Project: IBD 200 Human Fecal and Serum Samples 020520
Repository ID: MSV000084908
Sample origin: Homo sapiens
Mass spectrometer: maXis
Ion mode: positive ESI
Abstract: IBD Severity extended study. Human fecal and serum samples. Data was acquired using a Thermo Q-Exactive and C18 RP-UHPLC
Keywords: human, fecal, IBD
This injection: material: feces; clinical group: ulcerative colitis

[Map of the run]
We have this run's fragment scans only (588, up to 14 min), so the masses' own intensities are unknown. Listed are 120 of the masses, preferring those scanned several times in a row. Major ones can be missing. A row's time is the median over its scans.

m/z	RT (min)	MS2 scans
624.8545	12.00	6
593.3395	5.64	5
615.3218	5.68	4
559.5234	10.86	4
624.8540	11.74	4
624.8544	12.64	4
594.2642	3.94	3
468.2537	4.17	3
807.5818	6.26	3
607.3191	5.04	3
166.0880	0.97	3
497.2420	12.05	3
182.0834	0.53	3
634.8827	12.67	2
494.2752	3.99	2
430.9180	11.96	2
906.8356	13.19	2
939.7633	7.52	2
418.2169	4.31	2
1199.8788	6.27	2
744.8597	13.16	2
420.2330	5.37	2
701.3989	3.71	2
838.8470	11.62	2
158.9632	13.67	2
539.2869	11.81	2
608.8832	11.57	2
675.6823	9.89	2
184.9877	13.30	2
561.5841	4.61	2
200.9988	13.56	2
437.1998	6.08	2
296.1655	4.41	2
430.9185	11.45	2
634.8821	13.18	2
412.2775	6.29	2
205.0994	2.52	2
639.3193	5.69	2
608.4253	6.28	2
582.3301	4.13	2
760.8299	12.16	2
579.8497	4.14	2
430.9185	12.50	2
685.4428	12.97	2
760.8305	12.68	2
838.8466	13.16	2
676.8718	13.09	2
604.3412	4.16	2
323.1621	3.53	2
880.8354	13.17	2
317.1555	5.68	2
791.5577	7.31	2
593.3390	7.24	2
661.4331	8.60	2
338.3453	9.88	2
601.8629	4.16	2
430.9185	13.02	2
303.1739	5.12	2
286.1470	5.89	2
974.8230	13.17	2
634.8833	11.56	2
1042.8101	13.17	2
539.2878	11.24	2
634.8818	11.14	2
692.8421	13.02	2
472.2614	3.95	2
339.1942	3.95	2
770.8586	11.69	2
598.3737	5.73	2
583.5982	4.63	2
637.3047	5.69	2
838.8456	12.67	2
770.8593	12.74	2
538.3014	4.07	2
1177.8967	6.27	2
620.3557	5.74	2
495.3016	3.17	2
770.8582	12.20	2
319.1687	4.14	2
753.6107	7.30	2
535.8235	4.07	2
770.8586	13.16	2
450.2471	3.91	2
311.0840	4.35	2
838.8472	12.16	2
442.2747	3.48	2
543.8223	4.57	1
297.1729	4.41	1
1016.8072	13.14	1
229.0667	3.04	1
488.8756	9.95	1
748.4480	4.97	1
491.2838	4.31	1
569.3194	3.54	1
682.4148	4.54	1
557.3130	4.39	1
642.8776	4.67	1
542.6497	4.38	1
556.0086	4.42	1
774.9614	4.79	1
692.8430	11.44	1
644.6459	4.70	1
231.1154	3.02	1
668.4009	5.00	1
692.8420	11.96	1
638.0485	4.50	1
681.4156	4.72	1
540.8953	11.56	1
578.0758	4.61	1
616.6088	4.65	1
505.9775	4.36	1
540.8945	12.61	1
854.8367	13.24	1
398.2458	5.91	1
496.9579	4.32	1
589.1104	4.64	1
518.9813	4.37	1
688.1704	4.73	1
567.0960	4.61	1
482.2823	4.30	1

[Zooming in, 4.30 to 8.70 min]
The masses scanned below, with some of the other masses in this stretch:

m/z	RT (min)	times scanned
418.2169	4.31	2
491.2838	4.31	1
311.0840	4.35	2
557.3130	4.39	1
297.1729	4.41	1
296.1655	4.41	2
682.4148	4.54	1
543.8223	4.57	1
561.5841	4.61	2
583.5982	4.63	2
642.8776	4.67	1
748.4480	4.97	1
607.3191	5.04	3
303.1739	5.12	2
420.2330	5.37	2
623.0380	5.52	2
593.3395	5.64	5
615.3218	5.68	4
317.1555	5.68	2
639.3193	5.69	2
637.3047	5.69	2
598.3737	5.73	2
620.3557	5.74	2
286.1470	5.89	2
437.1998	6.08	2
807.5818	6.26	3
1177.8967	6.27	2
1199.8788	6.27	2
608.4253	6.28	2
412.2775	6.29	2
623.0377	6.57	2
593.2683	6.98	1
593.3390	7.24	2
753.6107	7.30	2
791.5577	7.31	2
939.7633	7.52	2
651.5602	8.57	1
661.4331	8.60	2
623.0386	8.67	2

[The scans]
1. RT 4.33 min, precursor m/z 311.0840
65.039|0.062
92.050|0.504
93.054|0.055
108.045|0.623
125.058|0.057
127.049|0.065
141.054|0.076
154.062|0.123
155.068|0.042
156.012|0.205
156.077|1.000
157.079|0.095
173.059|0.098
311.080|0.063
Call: [M+H]+ of C12H14N4O4S; best candidate, uncertain: Sulfadimethoxine, COc1cc(NS(=O)(=O)c2ccc(N)cc2)nc(OC)n1. This scan alone may not settle the call. Confidence 0.61.
Chance of each structure for C12H14N4O4S [M+H]+: Sulfadimethoxine, COc1cc(NS(=O)(=O)c2ccc(N)cc2)nc(OC)n1 (0.61); Sulfadoxine, COc1ncnc(NS(=O)(=O)c2ccc(N)cc2)c1OC (0.06); sulphamoprine, COc1cc(OC)nc(NS(=O)(=O)c2ccc(N)cc2)n1 (0.05); other (0.28)

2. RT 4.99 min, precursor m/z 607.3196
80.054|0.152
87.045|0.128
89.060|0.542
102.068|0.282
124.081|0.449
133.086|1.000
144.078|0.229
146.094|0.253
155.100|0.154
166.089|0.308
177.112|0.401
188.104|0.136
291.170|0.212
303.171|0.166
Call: Ion formula probably C33H43N4O7+. This scan alone may not settle the call. Confidence 0.89.

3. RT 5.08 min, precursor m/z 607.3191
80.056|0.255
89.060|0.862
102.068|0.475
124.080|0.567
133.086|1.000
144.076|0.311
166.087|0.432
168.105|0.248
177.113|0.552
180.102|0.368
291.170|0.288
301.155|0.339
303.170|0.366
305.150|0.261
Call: Likely formula C33H42N4O7 ([M+H]+, ion C33H43N4O7+). This scan alone may not settle the call. Confidence 0.82.

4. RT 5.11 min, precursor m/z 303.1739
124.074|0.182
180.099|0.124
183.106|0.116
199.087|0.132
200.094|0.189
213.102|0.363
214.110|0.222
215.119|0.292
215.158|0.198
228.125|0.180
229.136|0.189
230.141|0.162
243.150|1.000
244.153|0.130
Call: Likely formula C17H22N2O3 ([M+H]+, ion C17H23N2O3+). This scan alone may not settle the call. Confidence 0.73.
Chance of each structure for C17H22N2O3 [M+H]+: CCC1=C(C)C(=O)NC1=Cc1[nH]c(C)c(CCC(=O)O)c1C (0.15); CCC1=C(CC)C(=Cc2[nH]cc(CCC(=O)O)c2C)NC1=O (0.03); other (0.82)

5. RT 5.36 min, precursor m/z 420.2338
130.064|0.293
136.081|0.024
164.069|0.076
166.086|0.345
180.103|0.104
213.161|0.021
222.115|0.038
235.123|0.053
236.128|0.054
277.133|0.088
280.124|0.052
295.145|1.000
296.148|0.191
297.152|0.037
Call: Assigned product ions: 277.133 C18H17N2O+, 180.103 C10H14NO2+, 130.064 C9H8N+. Ion formula probably C25H30N3O3+. Confidence 0.61.

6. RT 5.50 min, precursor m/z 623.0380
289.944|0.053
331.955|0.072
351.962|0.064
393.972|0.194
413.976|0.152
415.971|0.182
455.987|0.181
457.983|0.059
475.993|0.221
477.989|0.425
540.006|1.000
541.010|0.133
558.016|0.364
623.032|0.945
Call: Likely inorganic or metal-containing ion. This scan alone may not settle the call. Confidence 0.76.

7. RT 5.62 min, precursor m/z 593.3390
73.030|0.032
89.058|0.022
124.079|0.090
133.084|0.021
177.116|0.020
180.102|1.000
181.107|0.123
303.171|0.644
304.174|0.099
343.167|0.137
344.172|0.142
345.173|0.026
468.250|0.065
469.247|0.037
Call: Likely formula C33H44N4O6 ([M+H]+, ion C33H45N4O6+). This scan alone may not settle the call. Confidence 0.70.
Chance of each structure for C33H44N4O6 [M+H]+: Urobilinogen, CCC1=C(C)C(Cc2[nH]c(Cc3[nH]c(CC4NC(=O)C(C)=C4CC)c(C)c3CCC(=O)O)c(CCC(=O)O)c2C)NC1=O (0.49); CCC1=C(C)C(Cc2[nH]c(Cc3[nH]c(CC4NC(=O)C(CC)=C4C)c(C)c3CCC(=O)O)c(CCC(=O)O)c2C)NC1=O (0.04); other (0.47)

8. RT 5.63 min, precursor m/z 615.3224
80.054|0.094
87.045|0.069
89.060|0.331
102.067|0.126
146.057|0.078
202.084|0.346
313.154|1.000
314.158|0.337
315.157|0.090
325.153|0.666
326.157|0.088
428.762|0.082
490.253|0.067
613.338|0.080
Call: Comes out with scan 7, and together they fit one molecule, C33H44N4O6, as [M+H]+ there and [M+Na]+ here. [M+Na]+ of C33H44N4O6; best candidate, uncertain: Urobilinogen, CCC1=C(C)C(Cc2[nH]c(Cc3[nH]c(CC4NC(=O)C(C)=C4CC)c(C)c3CCC(=O)O)c(CCC(=O)O)c2C)NC1=O. This scan alone may not settle the call. Confidence 0.52.
Chance of each structure for C33H44N4O6 [M+Na]+: Urobilinogen, CCC1=C(C)C(Cc2[nH]c(Cc3[nH]c(CC4NC(=O)C(C)=C4CC)c(C)c3CCC(=O)O)c(CCC(=O)O)c2C)NC1=O (0.52); CCC1=C(C)C(Cc2[nH]c(Cc3[nH]c(CC4NC(=O)C(CC)=C4C)c(C)c3CCC(=O)O)c(CCC(=O)O)c2C)NC1=O (0.06); other (0.42)

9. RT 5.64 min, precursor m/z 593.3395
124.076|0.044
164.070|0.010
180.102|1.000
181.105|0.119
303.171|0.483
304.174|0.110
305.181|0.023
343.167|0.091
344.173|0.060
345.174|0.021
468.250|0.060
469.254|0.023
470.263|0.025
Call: Comes out with scan 8, and the two masses fit one molecule, C33H44N4O6, as [M+Na]+ there and [M+H]+ here. That would make the ion C33H45N4O6+.
Chance of each structure for C33H44N4O6 [M+H]+: Urobilinogen, CCC1=C(C)C(Cc2[nH]c(Cc3[nH]c(CC4NC(=O)C(C)=C4CC)c(C)c3CCC(=O)O)c(CCC(=O)O)c2C)NC1=O (0.49); CCC1=C(C)C(Cc2[nH]c(Cc3[nH]c(CC4NC(=O)C(CC)=C4C)c(C)c3CCC(=O)O)c(CCC(=O)O)c2C)NC1=O (0.04); other (0.47)

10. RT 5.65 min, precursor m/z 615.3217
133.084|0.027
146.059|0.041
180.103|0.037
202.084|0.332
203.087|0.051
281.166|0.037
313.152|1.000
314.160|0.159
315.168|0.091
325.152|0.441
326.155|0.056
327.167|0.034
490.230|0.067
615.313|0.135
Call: Appears at about the same time as scan 7, and together they fit one molecule, C33H44N4O6, as [M+H]+ there and [M+Na]+ here. [M+Na]+ of C33H44N4O6; best candidate, uncertain: Urobilinogen, CCC1=C(C)C(Cc2[nH]c(Cc3[nH]c(CC4NC(=O)C(C)=C4CC)c(C)c3CCC(=O)O)c(CCC(=O)O)c2C)NC1=O. This scan alone may not settle the call. Confidence 0.58.
Chance of each structure for C33H44N4O6 [M+Na]+: Urobilinogen, CCC1=C(C)C(Cc2[nH]c(Cc3[nH]c(CC4NC(=O)C(C)=C4CC)c(C)c3CCC(=O)O)c(CCC(=O)O)c2C)NC1=O (0.58); CCC1=C(C)C(Cc2[nH]c(Cc3[nH]c(CC4NC(=O)C(CC)=C4C)c(C)c3CCC(=O)O)c(CCC(=O)O)c2C)NC1=O (0.06); other (0.36)

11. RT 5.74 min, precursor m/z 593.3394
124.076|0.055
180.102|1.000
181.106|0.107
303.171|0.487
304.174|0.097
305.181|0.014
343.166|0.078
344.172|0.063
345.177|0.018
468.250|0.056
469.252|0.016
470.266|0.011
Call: Comes out with scan 8, and together they fit one molecule, C33H44N4O6, as [M+Na]+ there and [M+H]+ here. So this ion is probably C33H45N4O6+.
Chance of each structure for C33H44N4O6 [M+H]+: Urobilinogen, CCC1=C(C)C(Cc2[nH]c(Cc3[nH]c(CC4NC(=O)C(C)=C4CC)c(C)c3CCC(=O)O)c(CCC(=O)O)c2C)NC1=O (0.30); CCC1=C(C)C(Cc2[nH]c(Cc3[nH]c(CC4NC(=O)C(CC)=C4C)c(C)c3CCC(=O)O)c(CCC(=O)O)c2C)NC1=O (0.09); other (0.61)

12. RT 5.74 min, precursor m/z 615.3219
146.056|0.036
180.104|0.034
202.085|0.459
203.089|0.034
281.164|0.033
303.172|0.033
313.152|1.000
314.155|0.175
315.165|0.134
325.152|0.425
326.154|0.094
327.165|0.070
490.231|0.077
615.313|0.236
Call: Elutes with scan 7, and the two masses fit one molecule, C33H44N4O6, as [M+H]+ there and [M+Na]+ here. [M+Na]+ of C33H44N4O6; best candidate, uncertain: Urobilinogen, CCC1=C(C)C(Cc2[nH]c(Cc3[nH]c(CC4NC(=O)C(C)=C4CC)c(C)c3CCC(=O)O)c(CCC(=O)O)c2C)NC1=O. Confidence 0.63. Class: Tetrapyrroles and derivatives. This scan alone may not settle the call.
Chance of each structure for C33H44N4O6 [M+Na]+: Urobilinogen, CCC1=C(C)C(Cc2[nH]c(Cc3[nH]c(CC4NC(=O)C(C)=C4CC)c(C)c3CCC(=O)O)c(CCC(=O)O)c2C)NC1=O (0.63); CCC1=C(C)C(Cc2[nH]c(Cc3[nH]c(CC4NC(=O)C(CC)=C4C)c(C)c3CCC(=O)O)c(CCC(=O)O)c2C)NC1=O (0.06); other (0.31)

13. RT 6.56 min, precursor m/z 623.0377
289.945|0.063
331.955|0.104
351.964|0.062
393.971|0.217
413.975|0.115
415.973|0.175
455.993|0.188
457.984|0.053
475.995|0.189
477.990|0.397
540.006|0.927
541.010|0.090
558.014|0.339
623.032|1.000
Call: Likely inorganic or metal-containing ion. This scan alone may not settle the call. Confidence 0.72.

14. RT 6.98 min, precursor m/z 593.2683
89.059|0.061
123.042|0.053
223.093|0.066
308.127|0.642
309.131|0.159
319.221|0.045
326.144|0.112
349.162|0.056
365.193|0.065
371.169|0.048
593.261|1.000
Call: Ion formula probably C34H38N2NaO6+. This scan alone may not settle the call. Confidence 0.84.

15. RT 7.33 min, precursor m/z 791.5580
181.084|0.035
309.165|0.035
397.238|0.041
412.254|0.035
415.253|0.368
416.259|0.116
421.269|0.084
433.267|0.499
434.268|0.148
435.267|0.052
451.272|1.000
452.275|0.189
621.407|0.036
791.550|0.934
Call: Composition C48H80KO6+; not identified further. Another ion of the same compound would help confirm this.

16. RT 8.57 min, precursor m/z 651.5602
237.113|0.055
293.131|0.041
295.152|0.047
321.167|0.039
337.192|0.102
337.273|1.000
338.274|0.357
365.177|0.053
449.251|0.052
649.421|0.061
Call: Ion formula probably C38H76NaO6+. Another ion of the same compound would help confirm this. Confidence 0.83.

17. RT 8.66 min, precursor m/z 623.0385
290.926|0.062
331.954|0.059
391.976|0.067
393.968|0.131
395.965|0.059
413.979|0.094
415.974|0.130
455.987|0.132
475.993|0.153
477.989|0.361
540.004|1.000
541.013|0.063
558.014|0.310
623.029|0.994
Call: Likely inorganic or metal-containing ion. This scan alone may not settle the call. Confidence 0.73.

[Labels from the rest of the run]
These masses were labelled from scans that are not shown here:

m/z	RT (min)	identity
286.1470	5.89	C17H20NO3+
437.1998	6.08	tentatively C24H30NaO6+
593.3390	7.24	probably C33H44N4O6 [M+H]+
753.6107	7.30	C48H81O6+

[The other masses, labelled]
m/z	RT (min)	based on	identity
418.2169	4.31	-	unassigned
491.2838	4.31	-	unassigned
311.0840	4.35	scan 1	tentatively Sulfadimethoxine, C12H14N4O4S [M+H]+, often an added standard
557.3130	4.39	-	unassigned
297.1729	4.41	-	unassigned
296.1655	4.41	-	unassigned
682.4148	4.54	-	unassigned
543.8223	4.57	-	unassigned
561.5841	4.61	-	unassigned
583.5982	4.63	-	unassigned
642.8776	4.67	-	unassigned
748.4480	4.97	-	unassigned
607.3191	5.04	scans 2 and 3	probably C33H42N4O7 [M+H]+
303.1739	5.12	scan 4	probably C17H22N2O3 [M+H]+
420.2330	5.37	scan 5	tentatively C25H30N3O3+
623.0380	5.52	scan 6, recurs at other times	probably an inorganic or metal-containing ion (perhaps background, or a peak's tail)
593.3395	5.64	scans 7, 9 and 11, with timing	probably [M+H]+ of the molecule that gives 615.3218 (tentatively Urobilinogen)
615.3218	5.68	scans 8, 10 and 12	tentatively Urobilinogen, C33H44N4O6 [M+Na]+
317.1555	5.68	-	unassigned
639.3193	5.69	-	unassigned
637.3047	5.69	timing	probably [M+2Na-H]+ of the molecule that gives 615.3218 (tentatively Urobilinogen)
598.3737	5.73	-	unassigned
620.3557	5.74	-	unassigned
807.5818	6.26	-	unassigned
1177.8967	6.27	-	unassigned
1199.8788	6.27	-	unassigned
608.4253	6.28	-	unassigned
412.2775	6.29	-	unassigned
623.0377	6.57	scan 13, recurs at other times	probably an inorganic or metal-containing ion (perhaps background, or a peak's tail)
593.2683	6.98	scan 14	tentatively C34H38N2NaO6+
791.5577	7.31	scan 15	probably C48H80KO6+
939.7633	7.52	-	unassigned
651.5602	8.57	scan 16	tentatively C38H76NaO6+
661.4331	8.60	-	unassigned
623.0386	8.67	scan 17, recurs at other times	probably an inorganic or metal-containing ion (perhaps background, or a peak's tail)

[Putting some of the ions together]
- At 5.68 min, 3 masses probably come from one molecule, tentatively Urobilinogen (C33H44N4O6): 615.3218 [M+Na]+, 593.3395 [M+H]+ and 637.3047 [M+2Na-H]+.